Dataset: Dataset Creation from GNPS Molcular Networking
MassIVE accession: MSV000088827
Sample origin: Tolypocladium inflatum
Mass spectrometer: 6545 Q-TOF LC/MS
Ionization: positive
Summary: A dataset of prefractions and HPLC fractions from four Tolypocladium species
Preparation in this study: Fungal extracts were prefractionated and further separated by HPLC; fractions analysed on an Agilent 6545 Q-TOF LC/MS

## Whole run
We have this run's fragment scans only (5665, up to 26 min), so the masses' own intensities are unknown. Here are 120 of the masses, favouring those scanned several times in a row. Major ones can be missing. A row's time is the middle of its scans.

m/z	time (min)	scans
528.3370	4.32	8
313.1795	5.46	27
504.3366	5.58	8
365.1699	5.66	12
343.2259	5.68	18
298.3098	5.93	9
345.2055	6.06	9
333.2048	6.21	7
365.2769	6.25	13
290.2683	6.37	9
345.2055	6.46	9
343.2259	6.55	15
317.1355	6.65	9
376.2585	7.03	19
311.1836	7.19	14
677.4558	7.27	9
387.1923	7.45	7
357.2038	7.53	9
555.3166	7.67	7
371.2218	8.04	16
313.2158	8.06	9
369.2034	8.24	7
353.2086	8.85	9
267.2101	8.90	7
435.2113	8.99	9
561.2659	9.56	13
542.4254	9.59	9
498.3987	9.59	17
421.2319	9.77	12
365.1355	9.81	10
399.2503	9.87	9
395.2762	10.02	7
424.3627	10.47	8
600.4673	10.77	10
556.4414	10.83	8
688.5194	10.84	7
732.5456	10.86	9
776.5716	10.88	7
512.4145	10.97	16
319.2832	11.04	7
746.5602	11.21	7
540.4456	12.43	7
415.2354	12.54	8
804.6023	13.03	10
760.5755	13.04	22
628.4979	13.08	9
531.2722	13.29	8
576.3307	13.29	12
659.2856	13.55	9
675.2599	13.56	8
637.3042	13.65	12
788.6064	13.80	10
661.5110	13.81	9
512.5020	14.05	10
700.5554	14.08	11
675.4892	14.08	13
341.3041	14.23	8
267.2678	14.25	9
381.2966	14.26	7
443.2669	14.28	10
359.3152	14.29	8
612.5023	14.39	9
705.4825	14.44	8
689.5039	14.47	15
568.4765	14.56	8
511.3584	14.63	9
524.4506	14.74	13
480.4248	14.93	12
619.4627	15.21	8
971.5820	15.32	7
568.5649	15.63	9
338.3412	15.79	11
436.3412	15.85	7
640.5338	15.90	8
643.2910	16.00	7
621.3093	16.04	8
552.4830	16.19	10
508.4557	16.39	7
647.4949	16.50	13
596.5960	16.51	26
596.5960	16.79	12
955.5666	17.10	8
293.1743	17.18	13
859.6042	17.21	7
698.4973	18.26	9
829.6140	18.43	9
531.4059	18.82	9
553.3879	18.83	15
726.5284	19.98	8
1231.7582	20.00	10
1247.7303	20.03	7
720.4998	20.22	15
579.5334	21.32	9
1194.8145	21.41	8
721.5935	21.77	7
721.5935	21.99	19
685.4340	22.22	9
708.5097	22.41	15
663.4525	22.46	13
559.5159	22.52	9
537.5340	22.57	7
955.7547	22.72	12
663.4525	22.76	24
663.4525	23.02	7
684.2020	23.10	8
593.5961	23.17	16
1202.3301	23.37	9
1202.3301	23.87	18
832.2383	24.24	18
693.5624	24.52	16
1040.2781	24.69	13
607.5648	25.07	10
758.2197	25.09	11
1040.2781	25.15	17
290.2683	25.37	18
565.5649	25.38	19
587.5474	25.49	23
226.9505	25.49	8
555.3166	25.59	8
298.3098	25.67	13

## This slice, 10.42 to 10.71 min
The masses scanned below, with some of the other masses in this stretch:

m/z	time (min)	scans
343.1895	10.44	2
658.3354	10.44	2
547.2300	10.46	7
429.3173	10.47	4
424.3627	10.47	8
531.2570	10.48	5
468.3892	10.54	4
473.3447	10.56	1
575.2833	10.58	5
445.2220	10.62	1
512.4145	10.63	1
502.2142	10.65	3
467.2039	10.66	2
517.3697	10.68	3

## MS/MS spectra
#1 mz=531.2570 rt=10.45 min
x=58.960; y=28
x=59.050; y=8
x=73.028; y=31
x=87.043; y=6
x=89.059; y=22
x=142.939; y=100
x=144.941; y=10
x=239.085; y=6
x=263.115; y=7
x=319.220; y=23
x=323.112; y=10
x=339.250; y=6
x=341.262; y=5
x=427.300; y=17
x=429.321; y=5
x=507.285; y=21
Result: Small ions: 89.059 C4H9O2+, 73.028 C3H5O2+.

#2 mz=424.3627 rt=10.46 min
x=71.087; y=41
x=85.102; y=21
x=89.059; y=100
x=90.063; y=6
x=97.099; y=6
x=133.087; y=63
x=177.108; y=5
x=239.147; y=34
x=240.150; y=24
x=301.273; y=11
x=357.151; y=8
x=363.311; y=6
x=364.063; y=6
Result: Composition C22H50NO6+; not identified further. A better scan would help confirm this.

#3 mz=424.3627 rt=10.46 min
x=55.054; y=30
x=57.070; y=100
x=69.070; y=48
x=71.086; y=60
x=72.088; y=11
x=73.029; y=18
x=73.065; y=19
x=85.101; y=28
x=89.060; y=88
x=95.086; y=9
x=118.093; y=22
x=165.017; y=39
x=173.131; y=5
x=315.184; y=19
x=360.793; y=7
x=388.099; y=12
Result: [M+NH4]+ of C22H46O6; probably Laureth-5, CCCCCCCCCCCCOCCOCCOCCOCCOCCO or a near isomer. Class: Organooxygen compounds.
Possible structures for C22H46O6 [M+NH4]+ (probability): Laureth-5, CCCCCCCCCCCCOCCOCCOCCOCCOCCO 0.27 | CCCCCCCCC(C)CCOCCOCCOCCOCCOCCO 0.05 | CCCCCCC(C)CCCCOCCOCCOCCOCCOCCO 0.04 | CCCCCC(C)CCCCCOCCOCCOCCOCCOCCO 0.04 | something else 0.60
Annotated peaks: 55.054: C4H7+ | 57.070: C4H9+ | 69.070: C5H9+ | 71.086: C5H11+ | 73.029: C3H5O2+ | 73.065: C4H9O+ | 85.101: C6H13+ | 95.086: C7H11+

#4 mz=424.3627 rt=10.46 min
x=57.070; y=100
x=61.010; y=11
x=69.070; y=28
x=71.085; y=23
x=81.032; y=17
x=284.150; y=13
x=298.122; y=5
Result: [M+NH4]+ of C22H46O6; probably Laureth-5, CCCCCCCCCCCCOCCOCCOCCOCCOCCO or a near isomer.
Annotated peaks: 57.070: C4H9+ | 69.070: C5H9+ | 71.085: C5H11+

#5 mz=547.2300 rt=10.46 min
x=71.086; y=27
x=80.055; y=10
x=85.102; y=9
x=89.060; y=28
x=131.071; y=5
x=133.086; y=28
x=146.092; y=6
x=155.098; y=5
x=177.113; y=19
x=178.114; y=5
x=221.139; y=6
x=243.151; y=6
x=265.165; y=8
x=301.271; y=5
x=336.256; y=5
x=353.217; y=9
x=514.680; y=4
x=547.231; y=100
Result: Small ions: 146.092 C5H12N3O2+, 133.086 C6H13O3+, 131.071 C6H11O3+, 89.060 C4H9O2+, 85.102 C6H13+, 71.086 C5H11+.

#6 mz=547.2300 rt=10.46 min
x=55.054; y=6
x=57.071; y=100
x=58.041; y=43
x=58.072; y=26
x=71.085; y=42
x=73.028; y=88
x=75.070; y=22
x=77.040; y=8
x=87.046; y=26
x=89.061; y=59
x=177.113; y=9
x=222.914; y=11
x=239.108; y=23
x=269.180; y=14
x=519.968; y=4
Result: Small ions: 73.028 C3H5O2+, 71.085 C5H11+, 57.071 C4H9+, 55.054 C4H7+.

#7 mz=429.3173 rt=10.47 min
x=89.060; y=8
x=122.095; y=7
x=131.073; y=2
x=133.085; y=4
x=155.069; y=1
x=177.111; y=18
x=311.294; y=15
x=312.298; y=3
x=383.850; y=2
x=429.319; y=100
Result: Comes out with scan 3, and together they fit one molecule, C22H46O6, as [M+NH4]+ there and [M+Na]+ here. [M+Na]+ of C22H46O6; a weak lead is Laureth-5, CCCCCCCCCCCCOCCOCCOCCOCCOCCO or something close to it. This ion alone may not settle the call.
Annotated peaks: 155.069: C6H12NaO3+ | 311.294: C20H39O2+ | 429.319: C22H46NaO6+ precursor

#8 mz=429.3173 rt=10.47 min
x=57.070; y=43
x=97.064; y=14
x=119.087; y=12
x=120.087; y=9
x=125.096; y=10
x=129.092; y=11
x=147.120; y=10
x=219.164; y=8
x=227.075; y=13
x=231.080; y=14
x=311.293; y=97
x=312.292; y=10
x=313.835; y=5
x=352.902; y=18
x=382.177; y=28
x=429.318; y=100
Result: Appears at about the same time as scan 3, and the two masses fit one molecule, C22H46O6, as [M+NH4]+ there and [M+Na]+ here. From this scan alone: Small ions: 129.092 C7H13O2+, 57.070 C4H9+.

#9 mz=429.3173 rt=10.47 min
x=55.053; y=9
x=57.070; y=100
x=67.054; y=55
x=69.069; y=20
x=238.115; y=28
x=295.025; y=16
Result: Elutes with scan 3, and the two masses fit one molecule, C22H46O6, as [M+NH4]+ there and [M+Na]+ here. Going by this scan only: Ranked ion formulas (unconfirmed): C31H41O+ 0.32. Small ions: 69.069 C5H9+, 67.054 C5H7+, 57.070 C4H9+, 55.053 C4H7+.

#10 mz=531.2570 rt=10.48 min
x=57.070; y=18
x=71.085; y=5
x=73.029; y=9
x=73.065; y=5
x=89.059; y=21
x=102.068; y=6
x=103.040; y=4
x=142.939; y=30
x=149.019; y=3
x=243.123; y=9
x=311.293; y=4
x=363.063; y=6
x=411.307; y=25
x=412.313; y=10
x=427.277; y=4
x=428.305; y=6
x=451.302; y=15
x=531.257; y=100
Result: Neutral losses: SO3 to 451.302. Small ions: 89.059 C4H9O2+, 73.029 C3H5O2+, 71.085 C5H11+, 57.070 C4H9+.

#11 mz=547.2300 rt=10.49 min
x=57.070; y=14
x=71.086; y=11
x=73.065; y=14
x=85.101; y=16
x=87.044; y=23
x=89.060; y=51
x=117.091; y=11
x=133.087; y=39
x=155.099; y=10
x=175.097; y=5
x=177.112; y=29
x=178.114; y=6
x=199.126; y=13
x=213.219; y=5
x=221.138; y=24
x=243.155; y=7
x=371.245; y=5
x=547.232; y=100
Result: Small ions: 133.087 C6H13O3+, 117.091 C6H13O2+, 89.060 C4H9O2+, 87.044 C4H7O2+, 85.101 C6H13+, 73.065 C4H9O+, 71.086 C5H11+, 57.070 C4H9+.

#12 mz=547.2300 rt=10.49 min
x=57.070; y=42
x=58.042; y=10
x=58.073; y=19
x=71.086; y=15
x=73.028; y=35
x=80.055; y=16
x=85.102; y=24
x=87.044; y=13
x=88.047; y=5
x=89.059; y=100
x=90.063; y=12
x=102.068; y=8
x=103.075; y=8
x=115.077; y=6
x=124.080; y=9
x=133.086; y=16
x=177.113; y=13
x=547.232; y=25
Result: Ranked ion formulas (unconfirmed): C30H36NaO8+ 0.15. Small ions: 89.059 C4H9O2+, 87.044 C4H7O2+, 73.028 C3H5O2+, 71.086 C5H11+, 57.070 C4H9+.

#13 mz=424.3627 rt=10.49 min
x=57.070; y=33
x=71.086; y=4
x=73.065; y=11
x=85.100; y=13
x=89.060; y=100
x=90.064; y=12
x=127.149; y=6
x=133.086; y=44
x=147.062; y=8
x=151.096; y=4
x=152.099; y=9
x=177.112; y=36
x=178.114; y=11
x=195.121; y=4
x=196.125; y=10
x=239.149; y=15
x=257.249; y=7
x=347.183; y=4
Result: [M+NH4]+ of C22H46O6; probably Laureth-5, CCCCCCCCCCCCOCCOCCOCCOCCOCCO or a near isomer. Class: Organooxygen compounds.
Possible structures for C22H46O6 [M+NH4]+ (probability): Laureth-5, CCCCCCCCCCCCOCCOCCOCCOCCOCCO 0.33 | CCCCCC(C)CCCCCOCCOCCOCCOCCOCCO 0.07 | CCCCCCCCC(C)CCOCCOCCOCCOCCOCCO 0.06 | CCCCCCC(C)CCCCOCCOCCOCCOCCOCCO 0.03 | something else 0.51
Annotated peaks: 57.070: C4H9+ | 71.086: C5H11+ | 73.065: C4H9O+ | 85.100: C6H13+ | 127.149: C9H19+ | 151.096: C6H15O4+ | 195.121: C8H19O5+ | 239.149: C10H23O6+

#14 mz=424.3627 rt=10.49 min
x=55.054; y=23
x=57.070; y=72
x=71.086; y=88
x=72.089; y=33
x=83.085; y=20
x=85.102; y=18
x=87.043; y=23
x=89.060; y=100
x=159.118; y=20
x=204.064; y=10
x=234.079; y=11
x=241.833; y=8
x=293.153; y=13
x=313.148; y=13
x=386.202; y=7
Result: [M+NH4]+ of C22H46O6; probably Laureth-5, CCCCCCCCCCCCOCCOCCOCCOCCOCCO or a near isomer. Class: Organooxygen compounds.
Possible structures for C22H46O6 [M+NH4]+ (probability): Laureth-5, CCCCCCCCCCCCOCCOCCOCCOCCOCCO 0.27 | CCCCCCCCC(C)CCOCCOCCOCCOCCOCCO 0.05 | CCCCCCC(C)CCCCOCCOCCOCCOCCOCCO 0.04 | CCCCCC(C)CCCCCOCCOCCOCCOCCOCCO 0.04 | something else 0.60
Annotated peaks: 55.054: C4H7+ | 57.070: C4H9+ | 71.086: C5H11+ | 83.085: C6H11+ | 85.102: C6H13+ | 87.043: C4H7O2+

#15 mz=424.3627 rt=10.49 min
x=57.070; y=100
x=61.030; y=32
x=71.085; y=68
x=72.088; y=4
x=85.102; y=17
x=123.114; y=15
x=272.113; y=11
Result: [M+NH4]+ of C22H46O6; a weak lead is Laureth-5, CCCCCCCCCCCCOCCOCCOCCOCCOCCO or something close to it.
Annotated peaks: 57.070: C4H9+ | 71.085: C5H11+ | 85.102: C6H13+

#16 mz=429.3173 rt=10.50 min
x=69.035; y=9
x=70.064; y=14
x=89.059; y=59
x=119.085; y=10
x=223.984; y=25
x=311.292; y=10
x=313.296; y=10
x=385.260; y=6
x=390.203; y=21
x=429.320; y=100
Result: Appears at about the same time as scan 3, and together they fit one molecule, C22H46O6, as [M+NH4]+ there and [M+Na]+ here. Going by this scan only: Small ions: 119.085 C9H11+, 89.059 C4H9O2+, 70.064 C4H8N+.

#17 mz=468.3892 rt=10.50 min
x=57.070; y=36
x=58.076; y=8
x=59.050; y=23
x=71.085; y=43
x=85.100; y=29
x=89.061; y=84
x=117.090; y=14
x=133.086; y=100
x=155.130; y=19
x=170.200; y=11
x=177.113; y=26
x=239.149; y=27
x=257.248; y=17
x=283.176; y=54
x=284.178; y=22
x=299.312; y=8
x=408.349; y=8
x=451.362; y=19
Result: [M+NH4]+ of C24H50O7; a weak lead is Hexaethylene glycol monododecyl ether, CCCCCCCCCCCCOCCOCCOCCOCCOCCOCCO or something close to it. Class: Organooxygen compounds.
Annotated peaks: 57.070: C4H9+ | 71.085: C5H11+ | 117.090: C6H13O2+ | 239.149: C10H23O6+ | 257.248: C16H33O2+ | 283.176: C12H27O7+ | 451.362: C24H51O7+ loss of NH3

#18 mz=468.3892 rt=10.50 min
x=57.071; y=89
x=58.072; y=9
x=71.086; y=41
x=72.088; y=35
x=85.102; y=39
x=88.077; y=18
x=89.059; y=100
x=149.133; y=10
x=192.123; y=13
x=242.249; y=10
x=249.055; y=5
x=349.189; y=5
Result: [M+NH4]+ of C24H50O7; a weak lead is Hexaethylene glycol monododecyl ether, CCCCCCCCCCCCOCCOCCOCCOCCOCCOCCO or something close to it. Class: Organooxygen compounds.
Possible structures for C24H50O7 [M+NH4]+ (probability): Hexaethylene glycol monododecyl ether, CCCCCCCCCCCCOCCOCCOCCOCCOCCOCCO 0.26 | something else 0.74
Annotated peaks: 57.071: C4H9+ | 71.086: C5H11+ | 85.102: C6H13+ | 149.133: C11H17+ | 192.123: C8H18NO4+

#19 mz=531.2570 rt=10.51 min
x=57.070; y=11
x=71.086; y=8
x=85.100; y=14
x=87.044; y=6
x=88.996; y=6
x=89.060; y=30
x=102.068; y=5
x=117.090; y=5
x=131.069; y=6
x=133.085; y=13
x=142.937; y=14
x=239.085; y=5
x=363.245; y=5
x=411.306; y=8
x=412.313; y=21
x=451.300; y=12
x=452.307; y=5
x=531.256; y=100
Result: Neutral losses: SO3 to 451.300. Small ions: 89.060 C4H9O2+, 87.044 C4H7O2+, 71.086 C5H11+, 57.070 C4H9+.

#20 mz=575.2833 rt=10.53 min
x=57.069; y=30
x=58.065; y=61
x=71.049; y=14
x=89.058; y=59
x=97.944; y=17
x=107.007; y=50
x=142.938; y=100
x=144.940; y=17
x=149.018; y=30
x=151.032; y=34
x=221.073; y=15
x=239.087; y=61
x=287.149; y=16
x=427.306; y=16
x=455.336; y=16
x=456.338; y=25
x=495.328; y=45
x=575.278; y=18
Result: Neutral losses: SO3 to 495.328. Small ions: 71.049 C4H7O+, 58.065 C3H8N+, 57.069 C4H9+.

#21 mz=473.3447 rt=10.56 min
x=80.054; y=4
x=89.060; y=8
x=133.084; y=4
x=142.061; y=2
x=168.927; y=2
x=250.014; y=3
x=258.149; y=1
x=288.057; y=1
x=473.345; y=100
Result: Appears at about the same time as scan 17, and the two masses fit one molecule, C24H50O7, as [M+NH4]+ there and [M+Na]+ here. That would make the ion C24H50NaO7+.

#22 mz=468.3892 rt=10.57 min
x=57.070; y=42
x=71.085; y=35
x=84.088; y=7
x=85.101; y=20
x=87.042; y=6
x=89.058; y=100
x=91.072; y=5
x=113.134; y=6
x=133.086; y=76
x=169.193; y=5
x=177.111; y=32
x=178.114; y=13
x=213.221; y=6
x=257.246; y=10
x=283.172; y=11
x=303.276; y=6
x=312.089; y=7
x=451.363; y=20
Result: Composition C24H54NO7+; not identified further. Class: Organooxygen compounds.
Annotated peaks: 57.070: C4H9+ | 71.085: C5H11+ | 85.101: C6H13+ | 213.221: C14H29O+ | 257.246: C16H33O2+ | 451.363: C24H51O7+ loss of NH3

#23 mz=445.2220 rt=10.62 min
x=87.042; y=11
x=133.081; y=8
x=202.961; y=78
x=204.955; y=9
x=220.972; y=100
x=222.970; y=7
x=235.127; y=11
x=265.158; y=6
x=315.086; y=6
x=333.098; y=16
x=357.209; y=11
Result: [M+Na]+ of C20H38O7S, probably Docusate, CCCCC(CC)COC(=O)CC(C(=O)OCC(CC)CCCC)S(=O)(=O)O.
Possible structures for C20H38O7S [M+Na]+ (probability): Docusate, CCCCC(CC)COC(=O)CC(C(=O)OCC(CC)CCCC)S(=O)(=O)O 0.70 | 1,4-dioctoxy-1,4-dioxobutane-2-sulfonic acid, CCCCCCCCOC(=O)CC(C(=O)OCCCCCCCC)S(=O)(=O)O 0.06 | something else 0.24
Annotated peaks: 202.961: C4H4NaO6S+ | 220.972: C4H6NaO7S+ | 265.158: C14H26NaOS+ | 315.086: C12H20NaO6S+ | 333.098: C12H22NaO7S+ | 357.209: C19H33O4S+

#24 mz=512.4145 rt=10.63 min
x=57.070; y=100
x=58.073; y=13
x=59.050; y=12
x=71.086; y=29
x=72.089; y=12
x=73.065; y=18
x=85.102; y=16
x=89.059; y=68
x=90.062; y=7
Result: [M+NH4]+ of C26H54O8; a weak lead is Dodecylheptaglycol, CCCCCCCCCCCCOCCOCCOCCOCCOCCOCCOCCO or something close to it. Class: Organooxygen compounds.
Annotated peaks: 57.070: C4H9+ | 71.086: C5H11+ | 73.065: C4H9O+ | 89.059: C4H9O2+

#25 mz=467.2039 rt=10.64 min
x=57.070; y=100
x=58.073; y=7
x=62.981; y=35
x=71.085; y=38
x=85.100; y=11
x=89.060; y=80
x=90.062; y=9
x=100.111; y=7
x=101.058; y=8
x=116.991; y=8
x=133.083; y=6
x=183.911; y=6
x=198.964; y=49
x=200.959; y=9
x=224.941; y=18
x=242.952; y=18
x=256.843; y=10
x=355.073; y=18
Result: Comes out with scan 23, and together they fit one molecule, C20H38O7S, as [M+Na]+ there and [M+2Na-H]+ here. Without that clue: Small ions: 89.060 C4H9O2+, 85.100 C6H13+, 71.085 C5H11+, 57.070 C4H9+.

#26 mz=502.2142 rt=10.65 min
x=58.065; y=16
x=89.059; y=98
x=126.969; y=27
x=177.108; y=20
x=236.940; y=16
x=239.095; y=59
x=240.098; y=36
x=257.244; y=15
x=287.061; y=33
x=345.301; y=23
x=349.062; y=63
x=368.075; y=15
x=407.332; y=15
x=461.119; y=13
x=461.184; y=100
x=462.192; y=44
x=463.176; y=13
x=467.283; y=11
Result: Small ions: 89.059 C4H9O2+, 58.065 C3H8N+.

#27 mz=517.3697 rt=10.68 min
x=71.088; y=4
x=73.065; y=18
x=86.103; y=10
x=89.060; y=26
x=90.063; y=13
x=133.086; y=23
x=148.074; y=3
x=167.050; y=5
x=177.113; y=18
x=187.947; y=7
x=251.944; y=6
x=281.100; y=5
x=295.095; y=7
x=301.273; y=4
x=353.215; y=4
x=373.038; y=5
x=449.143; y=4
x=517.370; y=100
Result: Elutes with scan 24, and the two masses fit one molecule, C26H54O8, as [M+NH4]+ there and [M+Na]+ here. [M+Na]+ of C26H54O8; a weak lead is Dodecylheptaglycol, CCCCCCCCCCCCOCCOCCOCCOCCOCCOCCOCCO or something close to it.

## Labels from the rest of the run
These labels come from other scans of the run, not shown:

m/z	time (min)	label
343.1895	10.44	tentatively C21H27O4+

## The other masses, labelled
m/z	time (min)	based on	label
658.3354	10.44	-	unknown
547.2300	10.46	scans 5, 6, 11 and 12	unknown
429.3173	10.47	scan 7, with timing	probably [M+Na]+ of the molecule that gives 424.3627 (likely Laureth-5 or an isomer), usually a lab contaminant
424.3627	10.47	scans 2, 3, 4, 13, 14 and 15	likely Laureth-5 or an isomer, C22H46O6 [M+NH4]+, usually a lab contaminant
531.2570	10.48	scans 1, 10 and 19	unknown
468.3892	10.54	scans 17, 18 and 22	tentatively Hexaethylene glycol monododecyl ether or an isomer, C24H50O7 [M+NH4]+, usually a lab contaminant
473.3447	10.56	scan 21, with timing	probably [M+Na]+ of the molecule that gives 468.3892 (tentatively Hexaethylene glycol monododecyl ether or an isomer), usually a lab contaminant
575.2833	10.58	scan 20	unknown
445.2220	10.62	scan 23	likely Docusate, C20H38O7S [M+Na]+, usually a lab contaminant
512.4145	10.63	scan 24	tentatively Dodecylheptaglycol or an isomer, C26H54O8 [M+NH4]+, usually a lab contaminant
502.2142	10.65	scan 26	unknown
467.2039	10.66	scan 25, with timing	probably [M+2Na-H]+ of the molecule that gives 445.2220 (likely Docusate), usually a lab contaminant
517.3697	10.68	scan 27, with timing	probably [M+Na]+ of the molecule that gives 512.4145 (tentatively Dodecylheptaglycol or an isomer), usually a lab contaminant

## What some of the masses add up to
- At 10.47 min, 2 masses probably come from one molecule, likely Laureth-5 or an isomer (C22H46O6), usually a lab contaminant: 424.3627 [M+NH4]+ and 429.3173 [M+Na]+.
- At 10.54 min, 2 masses probably come from one molecule, tentatively Hexaethylene glycol monododecyl ether or an isomer (C24H50O7), usually a lab contaminant: 468.3892 [M+NH4]+ and 473.3447 [M+Na]+.
- At 10.62 min, 2 masses probably come from one molecule, likely Docusate (C20H38O7S), usually a lab contaminant: 445.2220 [M+Na]+ and 467.2039 [M+2Na-H]+.
- At 10.63 min, 2 masses probably come from one molecule, tentatively Dodecylheptaglycol or an isomer (C26H54O8), usually a lab contaminant: 512.4145 [M+NH4]+ and 517.3697 [M+Na]+.